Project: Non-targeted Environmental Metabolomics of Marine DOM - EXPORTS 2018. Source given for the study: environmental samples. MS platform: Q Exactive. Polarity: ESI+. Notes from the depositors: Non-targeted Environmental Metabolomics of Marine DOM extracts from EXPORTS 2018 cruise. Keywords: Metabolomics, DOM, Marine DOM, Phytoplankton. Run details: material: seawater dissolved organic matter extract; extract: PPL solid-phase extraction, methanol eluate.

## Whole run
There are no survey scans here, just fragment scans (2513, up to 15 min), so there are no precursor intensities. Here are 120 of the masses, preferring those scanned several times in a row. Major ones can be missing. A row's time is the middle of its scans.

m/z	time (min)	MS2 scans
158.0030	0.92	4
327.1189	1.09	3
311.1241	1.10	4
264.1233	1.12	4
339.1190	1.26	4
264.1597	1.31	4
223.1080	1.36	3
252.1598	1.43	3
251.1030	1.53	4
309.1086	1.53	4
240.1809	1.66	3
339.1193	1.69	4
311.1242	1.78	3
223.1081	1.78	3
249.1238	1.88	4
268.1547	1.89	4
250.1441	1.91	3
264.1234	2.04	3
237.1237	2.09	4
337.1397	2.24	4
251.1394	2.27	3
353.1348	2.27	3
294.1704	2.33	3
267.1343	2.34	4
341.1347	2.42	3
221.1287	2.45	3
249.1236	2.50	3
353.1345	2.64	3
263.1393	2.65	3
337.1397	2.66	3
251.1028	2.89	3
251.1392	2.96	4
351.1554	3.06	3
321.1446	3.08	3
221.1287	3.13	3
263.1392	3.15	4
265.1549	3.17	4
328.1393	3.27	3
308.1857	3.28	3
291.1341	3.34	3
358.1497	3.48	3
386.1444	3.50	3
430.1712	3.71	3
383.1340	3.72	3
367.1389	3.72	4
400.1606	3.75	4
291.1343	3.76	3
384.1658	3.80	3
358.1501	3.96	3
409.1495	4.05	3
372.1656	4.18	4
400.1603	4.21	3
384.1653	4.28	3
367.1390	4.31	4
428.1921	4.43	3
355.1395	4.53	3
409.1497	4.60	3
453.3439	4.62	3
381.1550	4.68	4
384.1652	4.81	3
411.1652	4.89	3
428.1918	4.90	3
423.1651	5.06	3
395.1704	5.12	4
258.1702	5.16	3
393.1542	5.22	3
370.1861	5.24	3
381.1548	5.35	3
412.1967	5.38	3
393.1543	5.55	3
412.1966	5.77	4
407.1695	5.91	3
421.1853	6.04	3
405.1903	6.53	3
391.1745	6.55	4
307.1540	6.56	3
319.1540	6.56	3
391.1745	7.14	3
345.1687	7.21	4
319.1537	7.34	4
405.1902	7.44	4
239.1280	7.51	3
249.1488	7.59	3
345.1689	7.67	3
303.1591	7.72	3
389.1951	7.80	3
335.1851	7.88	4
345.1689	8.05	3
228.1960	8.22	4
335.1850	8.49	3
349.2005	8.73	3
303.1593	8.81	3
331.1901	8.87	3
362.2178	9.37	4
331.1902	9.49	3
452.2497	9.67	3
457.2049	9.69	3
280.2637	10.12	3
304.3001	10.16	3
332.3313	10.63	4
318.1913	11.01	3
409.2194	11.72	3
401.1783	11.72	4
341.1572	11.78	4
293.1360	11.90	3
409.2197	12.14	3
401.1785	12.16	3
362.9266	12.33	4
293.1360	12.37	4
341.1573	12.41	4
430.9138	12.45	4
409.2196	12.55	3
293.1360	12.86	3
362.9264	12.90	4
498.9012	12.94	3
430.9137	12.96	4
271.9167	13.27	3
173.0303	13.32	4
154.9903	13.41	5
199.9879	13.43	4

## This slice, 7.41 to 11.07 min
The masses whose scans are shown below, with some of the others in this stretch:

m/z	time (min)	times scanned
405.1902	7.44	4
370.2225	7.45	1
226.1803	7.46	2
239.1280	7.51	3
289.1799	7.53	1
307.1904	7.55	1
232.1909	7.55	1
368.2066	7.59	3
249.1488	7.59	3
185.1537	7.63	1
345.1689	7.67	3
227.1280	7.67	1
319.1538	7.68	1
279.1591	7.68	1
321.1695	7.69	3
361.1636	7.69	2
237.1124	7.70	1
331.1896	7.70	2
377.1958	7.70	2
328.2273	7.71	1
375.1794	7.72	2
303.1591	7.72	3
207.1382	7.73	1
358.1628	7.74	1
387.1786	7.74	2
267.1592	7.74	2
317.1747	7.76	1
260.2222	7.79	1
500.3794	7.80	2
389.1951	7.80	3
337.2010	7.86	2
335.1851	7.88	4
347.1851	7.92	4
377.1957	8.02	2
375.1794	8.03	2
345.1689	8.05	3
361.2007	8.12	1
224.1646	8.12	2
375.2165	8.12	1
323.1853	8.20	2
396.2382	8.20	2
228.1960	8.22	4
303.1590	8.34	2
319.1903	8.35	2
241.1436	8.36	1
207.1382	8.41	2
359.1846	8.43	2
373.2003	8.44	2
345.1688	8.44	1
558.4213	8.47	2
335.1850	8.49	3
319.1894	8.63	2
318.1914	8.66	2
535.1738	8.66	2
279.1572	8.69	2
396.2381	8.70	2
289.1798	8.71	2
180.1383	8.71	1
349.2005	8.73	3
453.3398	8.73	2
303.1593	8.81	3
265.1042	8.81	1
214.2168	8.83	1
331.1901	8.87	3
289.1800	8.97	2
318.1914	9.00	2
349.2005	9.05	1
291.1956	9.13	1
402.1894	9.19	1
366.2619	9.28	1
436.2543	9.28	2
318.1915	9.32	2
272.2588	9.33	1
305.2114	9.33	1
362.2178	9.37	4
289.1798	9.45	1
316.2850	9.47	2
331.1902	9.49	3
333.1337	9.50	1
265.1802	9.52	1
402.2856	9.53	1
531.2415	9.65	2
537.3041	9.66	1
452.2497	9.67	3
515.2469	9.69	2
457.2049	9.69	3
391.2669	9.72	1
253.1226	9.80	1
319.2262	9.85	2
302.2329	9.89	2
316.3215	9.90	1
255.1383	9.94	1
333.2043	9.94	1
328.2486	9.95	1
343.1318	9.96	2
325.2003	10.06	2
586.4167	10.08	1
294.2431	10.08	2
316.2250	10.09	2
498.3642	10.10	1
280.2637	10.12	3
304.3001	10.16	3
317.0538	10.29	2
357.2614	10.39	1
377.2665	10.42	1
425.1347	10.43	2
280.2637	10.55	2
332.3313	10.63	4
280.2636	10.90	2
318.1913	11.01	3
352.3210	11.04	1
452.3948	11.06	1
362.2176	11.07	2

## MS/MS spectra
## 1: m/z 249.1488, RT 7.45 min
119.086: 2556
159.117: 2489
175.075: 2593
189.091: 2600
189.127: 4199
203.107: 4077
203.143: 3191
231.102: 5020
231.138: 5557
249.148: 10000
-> Ion C15H21O3+, likely [M+H]+ of C15H20O3; structure open.
Chance of each structure for C15H20O3 [M+H]+: parthenolide, C=C1C(=O)OC2C1CCC(C)=CCCC1(C)OC21: 27%; Damsin, C=C1C(=O)OC2C1CCC(C)C1CCC(=O)C12C: 5%; Tamaulipin A, C=C1C(=O)OC2C=C(C)CC(O)C=C(C)CCC12: 5%; 2,3-dihydroaromaticin, C=C1C(=O)OC2CC(C)C3CCC(=O)C3(C)CC12: 4%; other: 59%
Peaks: 119.086: C9H11+; 159.117: C12H15+; 175.075: C11H11O2+; 189.091: C12H13O2+; 189.127: C13H17O+; 203.107: C13H15O2+; 203.143: C14H19O+; 231.138: C15H19O2+; 249.148: precursor

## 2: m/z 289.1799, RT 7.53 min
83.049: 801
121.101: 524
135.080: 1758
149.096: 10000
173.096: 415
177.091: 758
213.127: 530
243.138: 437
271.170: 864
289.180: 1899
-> Composition C18H25O3+; not identified further.
Peaks: 83.049: C5H7O+; 135.080: C9H11O+; 149.096: C10H13O+; 173.096: C12H13O+; 177.091: C11H13O2+; 213.127: C15H17O+; 243.138: C16H19O2+; 271.170: C18H23O2+; 289.180: precursor

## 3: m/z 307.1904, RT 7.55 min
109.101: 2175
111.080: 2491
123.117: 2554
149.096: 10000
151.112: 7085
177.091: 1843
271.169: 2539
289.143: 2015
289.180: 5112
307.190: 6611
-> Composition C18H27O4+; not identified further.
Peaks: 109.101: C8H13+; 111.080: C7H11O+; 123.117: C9H15+; 149.096: C10H13O+; 151.112: C10H15O+; 177.091: C11H13O2+; 271.169: C18H23O2+; 289.180: C18H25O3+; 307.190: precursor

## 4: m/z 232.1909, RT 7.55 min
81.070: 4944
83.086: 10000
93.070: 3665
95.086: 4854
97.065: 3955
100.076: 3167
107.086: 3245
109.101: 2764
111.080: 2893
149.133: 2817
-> Composition C12H26NO3+; not identified further.
Peaks: 81.070: C6H9+; 83.086: C6H11+; 93.070: C7H9+; 95.086: C7H11+; 97.065: C6H9O+; 100.076: C5H10NO+; 107.086: C8H11+; 109.101: C8H13+; 111.080: C7H11O+; 149.133: C11H17+

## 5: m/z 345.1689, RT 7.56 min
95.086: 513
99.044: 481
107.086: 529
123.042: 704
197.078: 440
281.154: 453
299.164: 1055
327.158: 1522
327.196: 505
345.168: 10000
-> Losses from the precursor: H2O to 327.158, CH2O2 to 299.164, CH2O2 + H2O to 281.154. By mass alone: 107.086 C8H11+, 99.044 C5H7O2+, 95.086 C7H11+. No confident formula. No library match.

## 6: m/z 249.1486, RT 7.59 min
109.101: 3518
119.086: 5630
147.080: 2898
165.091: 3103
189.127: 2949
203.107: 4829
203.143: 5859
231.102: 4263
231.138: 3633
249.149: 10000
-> Ion C15H21O3+, likely [M+H]+ of C15H20O3; structure open.
Chance of each structure for C15H20O3 [M+H]+: CC1=CCCC2(C)OC2CC2=C(C)C(=O)OC2C1: 4%; Terrecyclic Acid, C=C1C(=O)CC2C3CCC(C(=O)O)C12CC3(C)C: 4%; CC1=CC(=O)OC(C2=C(C)CC(=O)CC2(C)C)C1: 4%; CC1=CCCC(C)C(=O)CC2=C(C)C(=O)OC2C1: 3%; other: 85%
Peaks: 109.101: C8H13+; 119.086: C9H11+; 147.080: C10H11O+; 165.091: C10H13O2+; 189.127: C13H17O+; 203.107: C13H15O2+; 203.143: C14H19O+; 231.138: C15H19O2+; 249.149: precursor

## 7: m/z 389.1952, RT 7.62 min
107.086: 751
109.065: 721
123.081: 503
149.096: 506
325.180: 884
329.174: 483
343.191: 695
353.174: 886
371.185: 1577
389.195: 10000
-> Ion formula probably C22H29O6+.
Peaks: 107.086: C8H11+; 109.065: C7H9O+; 149.096: C10H13O+; 325.180: C21H25O3+; 329.174: C20H25O4+; 343.191: C21H27O4+; 353.174: C22H25O4+; 371.185: C22H27O5+; 389.195: precursor

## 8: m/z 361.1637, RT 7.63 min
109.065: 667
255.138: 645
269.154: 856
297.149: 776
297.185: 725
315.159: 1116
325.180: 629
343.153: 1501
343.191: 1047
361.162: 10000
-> Losses from the precursor: H2O to 343.153, CH2O2 to 315.159, CH2O2 + H2O to 297.149. By mass alone: 109.065 C7H9O+. No confident formula. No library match.

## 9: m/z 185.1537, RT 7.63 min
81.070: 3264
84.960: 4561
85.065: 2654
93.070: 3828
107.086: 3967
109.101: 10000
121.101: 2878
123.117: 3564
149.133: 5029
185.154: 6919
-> Ion C11H21O2+, likely [M+H]+ of C11H20O2; structure open.
Peaks: 81.070: C6H9+; 85.065: C5H9O+; 93.070: C7H9+; 107.086: C8H11+; 109.101: C8H13+; 123.117: C9H15+; 149.133: C11H17+; 185.154: precursor

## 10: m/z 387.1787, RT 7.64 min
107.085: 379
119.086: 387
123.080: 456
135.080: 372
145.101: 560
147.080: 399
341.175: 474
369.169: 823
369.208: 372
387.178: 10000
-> Ion formula probably C20H28NaO6+.
Peaks: 107.085: C8H11+; 119.086: C9H11+; 135.080: C9H11O+; 145.101: C11H13+; 147.080: C10H11O+; 369.169: C20H26NaO5+; 387.178: precursor

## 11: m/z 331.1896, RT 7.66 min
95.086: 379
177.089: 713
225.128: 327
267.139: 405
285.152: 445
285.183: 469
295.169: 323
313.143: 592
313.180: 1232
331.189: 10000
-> Losses from the precursor: H2O to 313.180, 2 H2O to 295.169. By mass alone: 95.086 C7H11+. No confident formula. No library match.

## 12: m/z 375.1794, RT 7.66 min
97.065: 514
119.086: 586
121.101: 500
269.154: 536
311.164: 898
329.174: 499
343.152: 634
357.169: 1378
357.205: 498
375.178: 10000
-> Losses from the precursor: H2O to 357.169, CH4O to 343.152, CH2O2 to 329.174, CH2O2 + H2O to 311.164. By mass alone: 119.086 C9H11+, 97.065 C6H9O+. No confident formula. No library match.

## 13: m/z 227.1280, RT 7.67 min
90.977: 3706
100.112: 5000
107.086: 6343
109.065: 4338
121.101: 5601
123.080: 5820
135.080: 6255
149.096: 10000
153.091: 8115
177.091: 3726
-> Ion C12H19O4+, likely [M+H]+ of C12H18O4; structure open.
Peaks: 107.086: C8H11+; 109.065: C7H9O+; 135.080: C9H11O+; 149.096: C10H13O+; 153.091: C9H13O2+; 177.091: C11H13O2+

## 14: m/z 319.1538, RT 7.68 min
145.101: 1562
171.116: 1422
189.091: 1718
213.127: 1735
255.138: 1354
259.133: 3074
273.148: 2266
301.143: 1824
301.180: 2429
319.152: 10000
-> Losses from the precursor: H2O to 301.143, CH2O2 to 273.148, C2H4O2 to 259.133, CH2O2 + H2O to 255.138. By mass alone: 171.116 C13H15+, 145.101 C11H13+. No confident formula. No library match.

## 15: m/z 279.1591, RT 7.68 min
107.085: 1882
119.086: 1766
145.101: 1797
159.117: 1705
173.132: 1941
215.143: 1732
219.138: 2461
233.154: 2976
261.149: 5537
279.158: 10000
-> Ion C16H23O4+, likely [M+H]+ of C16H22O4; structure open.
Peaks: 107.085: C8H11+; 119.086: C9H11+; 145.101: C11H13+; 159.117: C12H15+; 173.132: C13H17+; 215.143: C15H19O+; 219.138: C14H19O2+; 233.154: C15H21O2+; 261.149: C16H21O3+; 279.158: precursor

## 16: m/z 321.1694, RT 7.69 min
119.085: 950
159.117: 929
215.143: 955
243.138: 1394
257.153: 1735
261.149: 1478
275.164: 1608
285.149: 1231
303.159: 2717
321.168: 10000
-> Ion C18H25O5+, likely [M+H]+ of C18H24O5; structure open.
Peaks: 119.085: C9H11+; 159.117: C12H15+; 215.143: C15H19O+; 243.138: C16H19O2+; 257.153: C17H21O2+; 261.149: C16H21O3+; 275.164: C17H23O3+; 285.149: C18H21O3+; 303.159: C18H23O4+; 321.168: precursor

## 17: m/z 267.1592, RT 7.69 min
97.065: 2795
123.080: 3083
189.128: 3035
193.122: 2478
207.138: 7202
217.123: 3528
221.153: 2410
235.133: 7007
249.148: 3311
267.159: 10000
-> Composition C15H23O4+; not identified further.
Peaks: 97.065: C6H9O+; 189.128: C13H17O+; 193.122: C12H17O2+; 207.138: C13H19O2+; 217.123: C14H17O2+; 221.153: C14H21O2+; 235.133: C14H19O3+; 249.148: C15H21O3+; 267.159: precursor

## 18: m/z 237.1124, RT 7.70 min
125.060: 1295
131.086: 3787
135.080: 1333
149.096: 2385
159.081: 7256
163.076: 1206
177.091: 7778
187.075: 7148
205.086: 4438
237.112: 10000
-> Composition C13H17O4+; not identified further.
Peaks: 125.060: C7H9O2+; 131.086: C10H11+; 135.080: C9H11O+; 149.096: C10H13O+; 159.081: C11H11O+; 163.076: C10H11O2+; 177.091: C11H13O2+; 187.075: C12H11O2+; 205.086: C12H13O3+; 237.112: precursor

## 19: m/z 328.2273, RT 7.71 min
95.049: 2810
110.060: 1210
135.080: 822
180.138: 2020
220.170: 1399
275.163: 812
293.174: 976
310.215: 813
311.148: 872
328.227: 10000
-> Composition C21H30NO2+; not identified further.
Peaks: 95.049: C6H7O+; 110.060: C6H8NO+; 135.080: C9H11O+; 180.138: C11H18NO+; 220.170: C14H22NO+; 328.227: precursor

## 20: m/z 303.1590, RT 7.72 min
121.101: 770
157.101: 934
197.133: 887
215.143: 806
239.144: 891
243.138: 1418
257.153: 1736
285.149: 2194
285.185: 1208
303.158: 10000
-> Composition C18H23O4+; not identified further.
Peaks: 157.101: C12H13+; 197.133: C15H17+; 215.143: C15H19O+; 239.144: C17H19O+; 243.138: C16H19O2+; 257.153: C17H21O2+; 285.149: C18H21O3+; 303.158: precursor

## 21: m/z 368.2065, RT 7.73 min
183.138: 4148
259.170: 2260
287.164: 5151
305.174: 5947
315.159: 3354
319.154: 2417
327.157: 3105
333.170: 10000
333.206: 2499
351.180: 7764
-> Ion C19H30NO6+, likely [M+NH4]+ of C19H26O6; structure open.
Peaks: 183.138: C11H19O2+; 259.170: C17H23O2+; 287.164: C18H23O3+; 305.174: C18H25O4+; 315.159: C19H23O4+; 319.154: C18H23O5+; 333.170: C19H25O5+; 351.180: C19H27O6+

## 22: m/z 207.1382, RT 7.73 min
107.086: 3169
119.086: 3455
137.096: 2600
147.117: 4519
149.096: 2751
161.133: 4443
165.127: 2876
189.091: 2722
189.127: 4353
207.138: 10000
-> Composition C13H19O2+; not identified further.
Peaks: 107.086: C8H11+; 119.086: C9H11+; 137.096: C9H13O+; 147.117: C11H15+; 149.096: C10H13O+; 161.133: C12H17+; 165.127: C11H17O+; 189.127: C13H17O+; 207.138: precursor

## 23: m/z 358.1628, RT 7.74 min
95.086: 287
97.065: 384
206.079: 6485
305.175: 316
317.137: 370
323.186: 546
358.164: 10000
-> Ion formula probably C18H25NNaO5+. This scan alone may not settle the call.
Peaks: 95.086: C7H11+; 97.065: C6H9O+; 206.079: C9H13NNaO3+; 305.175: C18H25O4+; 317.137: C16H22NaO5+; 358.164: precursor

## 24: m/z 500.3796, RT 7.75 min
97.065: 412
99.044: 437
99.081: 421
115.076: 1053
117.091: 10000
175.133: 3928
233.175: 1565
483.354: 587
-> [M+NH4]+ of C24H50O9, probably PPG (8), CC(O)COC(C)COC(C)COC(C)COC(C)COC(C)COC(C)COC(C)CO. Class: Organooxygen compounds.
Chance of each structure for C24H50O9 [M+NH4]+: PPG (8), CC(O)COC(C)COC(C)COC(C)COC(C)COC(C)COC(C)COC(C)CO: 74%; OCCCOCCCOCCCOCCCOCCCOCCCOCCCOCCCO: 5%; CC(O)COC(C)COC(C)COC(C)COCC(C)OCC(C)OCC(C)OCC(C)O: 4%; other: 17%
Peaks: 97.065: C6H9O+; 99.044: C5H7O2+; 99.081: C6H11O+; 115.076: C6H11O2+; 117.091: C6H13O2+; 175.133: C9H19O3+; 233.175: C12H25O4+; 483.354: C24H51O9+

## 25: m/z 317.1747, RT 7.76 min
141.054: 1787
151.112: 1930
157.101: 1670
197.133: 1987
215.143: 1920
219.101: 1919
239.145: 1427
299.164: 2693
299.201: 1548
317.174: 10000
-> Composition C19H25O4+; not identified further.
Peaks: 141.054: C7H9O3+; 151.112: C10H15O+; 157.101: C12H13+; 197.133: C15H17+; 215.143: C15H19O+; 219.101: C13H15O3+; 299.164: C19H23O3+; 317.174: precursor

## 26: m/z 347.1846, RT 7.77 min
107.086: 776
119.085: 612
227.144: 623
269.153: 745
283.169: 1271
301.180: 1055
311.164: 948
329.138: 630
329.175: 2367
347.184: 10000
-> Composition C20H27O5+; not identified further.
Peaks: 107.086: C8H11+; 119.085: C9H11+; 227.144: C16H19O+; 269.153: C18H21O2+; 283.169: C19H23O2+; 301.180: C19H25O3+; 311.164: C20H23O3+; 329.175: C20H25O4+; 347.184: precursor

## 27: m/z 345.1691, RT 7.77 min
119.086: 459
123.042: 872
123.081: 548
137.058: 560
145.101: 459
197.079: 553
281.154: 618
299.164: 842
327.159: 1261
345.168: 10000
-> Losses from the precursor: H2O to 327.159, CH2O2 to 299.164, CH2O2 + H2O to 281.154. By mass alone: 145.101 C11H13+, 119.086 C9H11+. No confident formula. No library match.

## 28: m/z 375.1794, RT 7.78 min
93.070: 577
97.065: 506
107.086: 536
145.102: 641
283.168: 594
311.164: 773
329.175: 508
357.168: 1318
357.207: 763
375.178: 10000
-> Composition C21H27O6+; not identified further.
Peaks: 93.070: C7H9+; 97.065: C6H9O+; 107.086: C8H11+; 145.102: C11H13+; 283.168: C19H23O2+; 311.164: C20H23O3+; 329.175: C20H25O4+; 375.178: precursor

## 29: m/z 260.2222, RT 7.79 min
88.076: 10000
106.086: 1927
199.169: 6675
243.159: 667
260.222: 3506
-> Composition C14H30NO3+; not identified further. Class: Fatty Acyls.
Peaks: 88.076: C4H10NO+; 106.086: C4H12NO2+; 199.169: C12H23O2+; 260.222: precursor

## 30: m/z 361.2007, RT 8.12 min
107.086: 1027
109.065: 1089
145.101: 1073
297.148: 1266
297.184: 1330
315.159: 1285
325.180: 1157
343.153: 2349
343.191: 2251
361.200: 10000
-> Composition C21H29O5+; not identified further.
Peaks: 107.086: C8H11+; 109.065: C7H9O+; 145.101: C11H13+; 297.148: C19H21O3+; 297.184: C20H25O2+; 315.159: C19H23O4+; 325.180: C21H25O3+; 343.191: C21H27O4+; 361.200: precursor

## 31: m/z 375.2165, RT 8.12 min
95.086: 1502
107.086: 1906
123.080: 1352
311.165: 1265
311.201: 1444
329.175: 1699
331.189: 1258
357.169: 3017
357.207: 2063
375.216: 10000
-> Composition C22H31O5+; not identified further.
Peaks: 95.086: C7H11+; 107.086: C8H11+; 311.165: C20H23O3+; 311.201: C21H27O2+; 329.175: C20H25O4+; 357.207: C22H29O4+; 375.216: precursor

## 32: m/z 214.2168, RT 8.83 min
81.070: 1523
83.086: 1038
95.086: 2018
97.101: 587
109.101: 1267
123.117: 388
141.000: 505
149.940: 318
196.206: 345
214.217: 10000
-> Ion C13H28NO+, likely [M+H]+ of C13H27NO; structure open.
Chance of each structure for C13H27NO [M+H]+: 2-aminotridec-4-en-1-ol, CCCCCCCCC=CCC(N)CO: 23%; 13-aminotridecan-2-one, CC(=O)CCCCCCCCCCCN: 13%; 11-(oxiran-2-yl)undecan-1-amine, NCCCCCCCCCCCC1CO1: 8%; other: 56%
Peaks: 81.070: C6H9+; 83.086: C6H11+; 95.086: C7H11+; 97.101: C7H13+; 109.101: C8H13+; 196.206: C13H26N+; 214.217: precursor

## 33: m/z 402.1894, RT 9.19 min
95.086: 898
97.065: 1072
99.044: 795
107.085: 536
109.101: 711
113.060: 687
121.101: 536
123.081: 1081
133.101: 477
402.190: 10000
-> Composition C20H29NNaO6+; not identified further. This ion alone may not settle the call.
Peaks: 95.086: C7H11+; 97.065: C6H9O+; 99.044: C5H7O2+; 107.085: C8H11+; 109.101: C8H13+; 113.060: C6H9O2+; 133.101: C10H13+; 402.190: precursor

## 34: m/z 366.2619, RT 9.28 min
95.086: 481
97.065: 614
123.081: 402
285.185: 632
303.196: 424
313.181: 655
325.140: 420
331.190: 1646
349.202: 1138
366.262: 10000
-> Composition C19H37NNaO4+; not identified further. This ion alone may not settle the call.
Peaks: 95.086: C7H11+; 97.065: C6H9O+; 366.262: precursor

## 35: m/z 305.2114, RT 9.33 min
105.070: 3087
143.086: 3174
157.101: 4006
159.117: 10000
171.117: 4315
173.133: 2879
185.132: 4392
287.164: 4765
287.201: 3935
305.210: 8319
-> Composition C19H29O3+; not identified further.
Peaks: 105.070: C8H9+; 143.086: C11H11+; 157.101: C12H13+; 159.117: C12H15+; 171.117: C13H15+; 173.133: C13H17+; 185.132: C14H17+; 287.201: C19H27O2+; 305.210: precursor

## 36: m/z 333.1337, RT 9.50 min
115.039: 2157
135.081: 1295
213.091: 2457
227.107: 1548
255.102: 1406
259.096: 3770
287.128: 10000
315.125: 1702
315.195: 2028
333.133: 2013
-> Ion C18H21O6+, likely [M+H]+ of C18H20O6; structure open.
Peaks: 115.039: C5H7O3+; 135.081: C9H11O+; 213.091: C14H13O2+; 227.107: C15H15O2+; 255.102: C16H15O3+; 259.096: C15H15O4+; 287.128: C17H19O4+; 333.133: precursor

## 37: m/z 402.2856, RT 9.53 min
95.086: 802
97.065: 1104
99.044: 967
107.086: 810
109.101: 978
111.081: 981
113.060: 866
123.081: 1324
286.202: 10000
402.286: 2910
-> Composition C21H40NO6+; not identified further.
Peaks: 95.086: C7H11+; 97.065: C6H9O+; 99.044: C5H7O2+; 107.086: C8H11+; 109.101: C8H13+; 111.081: C7H11O+; 113.060: C6H9O2+; 286.202: C15H28NO4+; 402.286: precursor

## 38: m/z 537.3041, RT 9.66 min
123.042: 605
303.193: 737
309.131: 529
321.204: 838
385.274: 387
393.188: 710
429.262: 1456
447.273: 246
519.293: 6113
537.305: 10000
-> Ion C27H46NaO9+, likely [M+Na]+ of C27H46O9; structure open.
Peaks: 123.042: C5H8NaO2+; 303.193: C17H28NaO3+; 309.131: C14H22NaO6+; 321.204: C17H30NaO4+; 385.274: C25H37O3+; 393.188: C19H30NaO7+; 519.293: C27H44NaO8+; 537.305: precursor

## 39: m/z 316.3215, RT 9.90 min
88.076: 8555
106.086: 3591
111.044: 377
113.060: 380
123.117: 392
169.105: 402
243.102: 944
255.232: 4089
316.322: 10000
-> Composition C19H42NO2+; not identified further.
Peaks: 123.117: C9H15+; 316.322: precursor

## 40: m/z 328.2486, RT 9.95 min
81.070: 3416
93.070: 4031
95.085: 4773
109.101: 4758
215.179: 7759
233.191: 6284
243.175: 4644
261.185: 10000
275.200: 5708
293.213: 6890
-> Ion C18H34NO4+, likely [M+NH4]+ of C18H30O4; structure open.
Peaks: 81.070: C6H9+; 93.070: C7H9+; 95.085: C7H11+; 109.101: C8H13+; 215.179: C16H23+; 233.191: C16H25O+; 243.175: C17H23O+; 261.185: C17H25O2+; 275.200: C18H27O2+

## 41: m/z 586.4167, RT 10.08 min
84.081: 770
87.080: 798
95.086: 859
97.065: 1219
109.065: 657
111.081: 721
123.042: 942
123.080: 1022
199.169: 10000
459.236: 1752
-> Tentatively CCCCCCCCCC(=O)OCCOCCOCCOCCOCCOCCOCCOCCOCCO (C28H56O11, [M+NH4]+). Class: Fatty Acyls.
Chance of each structure for C28H56O11 [M+NH4]+: CCCCCCCCCC(=O)OCCOCCOCCOCCOCCOCCOCCOCCOCCO: 55%; other: 45%
Peaks: 87.080: C5H11O+; 95.086: C7H11+; 97.065: C6H9O+; 109.065: C7H9O+; 111.081: C7H11O+; 199.169: C12H23O2+

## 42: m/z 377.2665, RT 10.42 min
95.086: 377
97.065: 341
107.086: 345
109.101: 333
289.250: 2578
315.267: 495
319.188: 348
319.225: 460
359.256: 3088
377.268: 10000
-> Ion C21H38NaO4+, likely [M+Na]+ of C21H38O4; structure open.
Peaks: 95.086: C7H11+; 97.065: C6H9O+; 107.086: C8H11+; 109.101: C8H13+; 289.250: C18H34NaO+; 315.267: C20H36NaO+; 319.188: C17H28NaO4+; 319.225: C18H32NaO3+; 359.256: C21H36NaO3+; 377.268: precursor

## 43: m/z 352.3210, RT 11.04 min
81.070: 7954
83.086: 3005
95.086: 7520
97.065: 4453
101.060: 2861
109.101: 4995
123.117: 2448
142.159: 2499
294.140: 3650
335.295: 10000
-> Composition C22H42NO2+; not identified further.
Peaks: 81.070: C6H9+; 83.086: C6H11+; 95.086: C7H11+; 97.065: C6H9O+; 101.060: C5H9O2+; 109.101: C8H13+; 123.117: C9H15+; 335.295: C22H39O2+

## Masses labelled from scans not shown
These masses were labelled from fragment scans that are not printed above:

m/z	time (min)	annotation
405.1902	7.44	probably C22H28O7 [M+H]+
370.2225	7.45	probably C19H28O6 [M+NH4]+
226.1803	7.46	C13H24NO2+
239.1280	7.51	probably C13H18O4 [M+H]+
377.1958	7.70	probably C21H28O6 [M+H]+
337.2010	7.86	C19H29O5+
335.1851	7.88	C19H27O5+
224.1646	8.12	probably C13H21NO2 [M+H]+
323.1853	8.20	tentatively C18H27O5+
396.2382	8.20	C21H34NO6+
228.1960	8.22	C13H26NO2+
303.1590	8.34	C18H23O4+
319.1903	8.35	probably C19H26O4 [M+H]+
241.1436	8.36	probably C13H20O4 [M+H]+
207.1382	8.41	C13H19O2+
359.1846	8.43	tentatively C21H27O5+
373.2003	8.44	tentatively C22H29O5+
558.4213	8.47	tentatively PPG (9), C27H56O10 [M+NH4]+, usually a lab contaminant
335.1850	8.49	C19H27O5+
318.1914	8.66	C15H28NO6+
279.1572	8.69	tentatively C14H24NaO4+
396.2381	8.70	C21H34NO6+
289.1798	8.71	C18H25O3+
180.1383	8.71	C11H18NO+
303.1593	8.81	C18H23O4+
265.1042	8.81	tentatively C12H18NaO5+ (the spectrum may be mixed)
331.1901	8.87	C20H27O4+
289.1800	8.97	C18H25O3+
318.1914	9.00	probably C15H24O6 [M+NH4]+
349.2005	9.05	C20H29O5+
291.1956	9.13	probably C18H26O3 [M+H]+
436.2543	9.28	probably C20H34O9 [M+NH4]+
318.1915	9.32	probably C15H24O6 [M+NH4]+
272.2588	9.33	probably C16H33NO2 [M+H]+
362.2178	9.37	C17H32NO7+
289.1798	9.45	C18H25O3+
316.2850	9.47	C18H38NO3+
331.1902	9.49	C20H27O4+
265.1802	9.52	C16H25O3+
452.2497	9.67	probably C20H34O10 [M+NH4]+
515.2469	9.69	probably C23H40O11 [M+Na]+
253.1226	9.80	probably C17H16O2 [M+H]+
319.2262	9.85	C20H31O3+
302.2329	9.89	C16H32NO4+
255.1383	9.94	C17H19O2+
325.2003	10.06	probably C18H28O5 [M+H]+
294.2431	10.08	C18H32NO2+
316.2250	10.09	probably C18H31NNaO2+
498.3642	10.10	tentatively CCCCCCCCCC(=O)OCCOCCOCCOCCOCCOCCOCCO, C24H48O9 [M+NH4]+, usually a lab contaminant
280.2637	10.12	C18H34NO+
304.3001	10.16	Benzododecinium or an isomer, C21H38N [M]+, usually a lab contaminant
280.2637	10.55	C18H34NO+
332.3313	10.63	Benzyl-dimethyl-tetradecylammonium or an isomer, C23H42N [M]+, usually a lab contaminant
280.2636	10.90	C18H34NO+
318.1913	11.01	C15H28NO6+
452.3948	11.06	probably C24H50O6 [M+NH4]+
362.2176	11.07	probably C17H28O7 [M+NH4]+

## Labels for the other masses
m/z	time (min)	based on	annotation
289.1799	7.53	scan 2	C18H25O3+
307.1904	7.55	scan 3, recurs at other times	C18H27O4+ (perhaps background, or a peak's tail)
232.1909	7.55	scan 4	C12H26NO3+
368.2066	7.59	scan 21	probably C19H26O6 [M+NH4]+
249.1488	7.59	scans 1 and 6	probably C15H20O3 [M+H]+
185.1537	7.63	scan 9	probably C11H20O2 [M+H]+
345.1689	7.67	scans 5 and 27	unassigned
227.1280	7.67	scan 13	probably C12H18O4 [M+H]+
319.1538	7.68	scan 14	unassigned
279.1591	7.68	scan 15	probably C16H22O4 [M+H]+
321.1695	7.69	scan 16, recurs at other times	probably C18H24O5 [M+H]+ (perhaps background, or a peak's tail)
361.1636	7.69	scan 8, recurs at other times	unassigned (perhaps background, or a peak's tail)
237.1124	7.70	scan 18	C13H17O4+
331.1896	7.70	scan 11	unassigned
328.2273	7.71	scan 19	C21H30NO2+
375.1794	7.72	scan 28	C21H27O6+
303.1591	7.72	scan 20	C18H23O4+
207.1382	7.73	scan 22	C13H19O2+
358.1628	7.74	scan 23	tentatively C18H25NNaO5+
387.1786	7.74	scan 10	tentatively C20H28NaO6+
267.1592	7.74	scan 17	C15H23O4+
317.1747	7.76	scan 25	C19H25O4+
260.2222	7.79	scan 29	C14H30NO3+
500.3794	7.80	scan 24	likely PPG (8), C24H50O9 [M+NH4]+, usually a lab contaminant
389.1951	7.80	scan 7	tentatively C22H29O6+
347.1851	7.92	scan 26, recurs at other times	C20H27O5+ (perhaps background, or a peak's tail)
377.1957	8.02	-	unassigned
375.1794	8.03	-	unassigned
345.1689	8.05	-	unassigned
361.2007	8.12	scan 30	C21H29O5+
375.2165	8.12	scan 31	C22H31O5+
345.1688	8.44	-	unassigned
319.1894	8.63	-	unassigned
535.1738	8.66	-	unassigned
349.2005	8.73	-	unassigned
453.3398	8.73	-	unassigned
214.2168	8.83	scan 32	probably C13H27NO [M+H]+
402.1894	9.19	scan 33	probably C20H29NNaO6+
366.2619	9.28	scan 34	probably C19H37NNaO4+
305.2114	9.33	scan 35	C19H29O3+
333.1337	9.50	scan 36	probably C18H20O6 [M+H]+
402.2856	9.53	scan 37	C21H40NO6+
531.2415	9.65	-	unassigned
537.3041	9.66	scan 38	probably C27H46O9 [M+Na]+
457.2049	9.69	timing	probably [M+Na]+ of the molecule that gives 452.2497 (C20H34O10)
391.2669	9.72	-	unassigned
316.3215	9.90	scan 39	C19H42NO2+
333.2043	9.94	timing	probably [M+Na]+ of the molecule that gives 328.2486 (C18H30O4)
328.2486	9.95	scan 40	probably C18H30O4 [M+NH4]+
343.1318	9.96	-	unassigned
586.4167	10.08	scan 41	tentatively CCCCCCCCCC(=O)OCCOCCOCCOCCOCCOCCOCCOCCOCCO, C28H56O11 [M+NH4]+, usually a lab contaminant
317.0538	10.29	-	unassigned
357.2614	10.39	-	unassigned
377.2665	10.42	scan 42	probably C21H38O4 [M+Na]+
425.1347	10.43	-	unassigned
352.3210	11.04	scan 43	C22H42NO2+

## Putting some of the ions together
- At 9.67 min, 2 masses probably come from one molecule, C20H34O10: 452.2497 [M+NH4]+ and 457.2049 [M+Na]+.
- At 9.95 min, 2 masses probably come from one molecule, C18H30O4: 328.2486 [M+NH4]+ and 333.2043 [M+Na]+.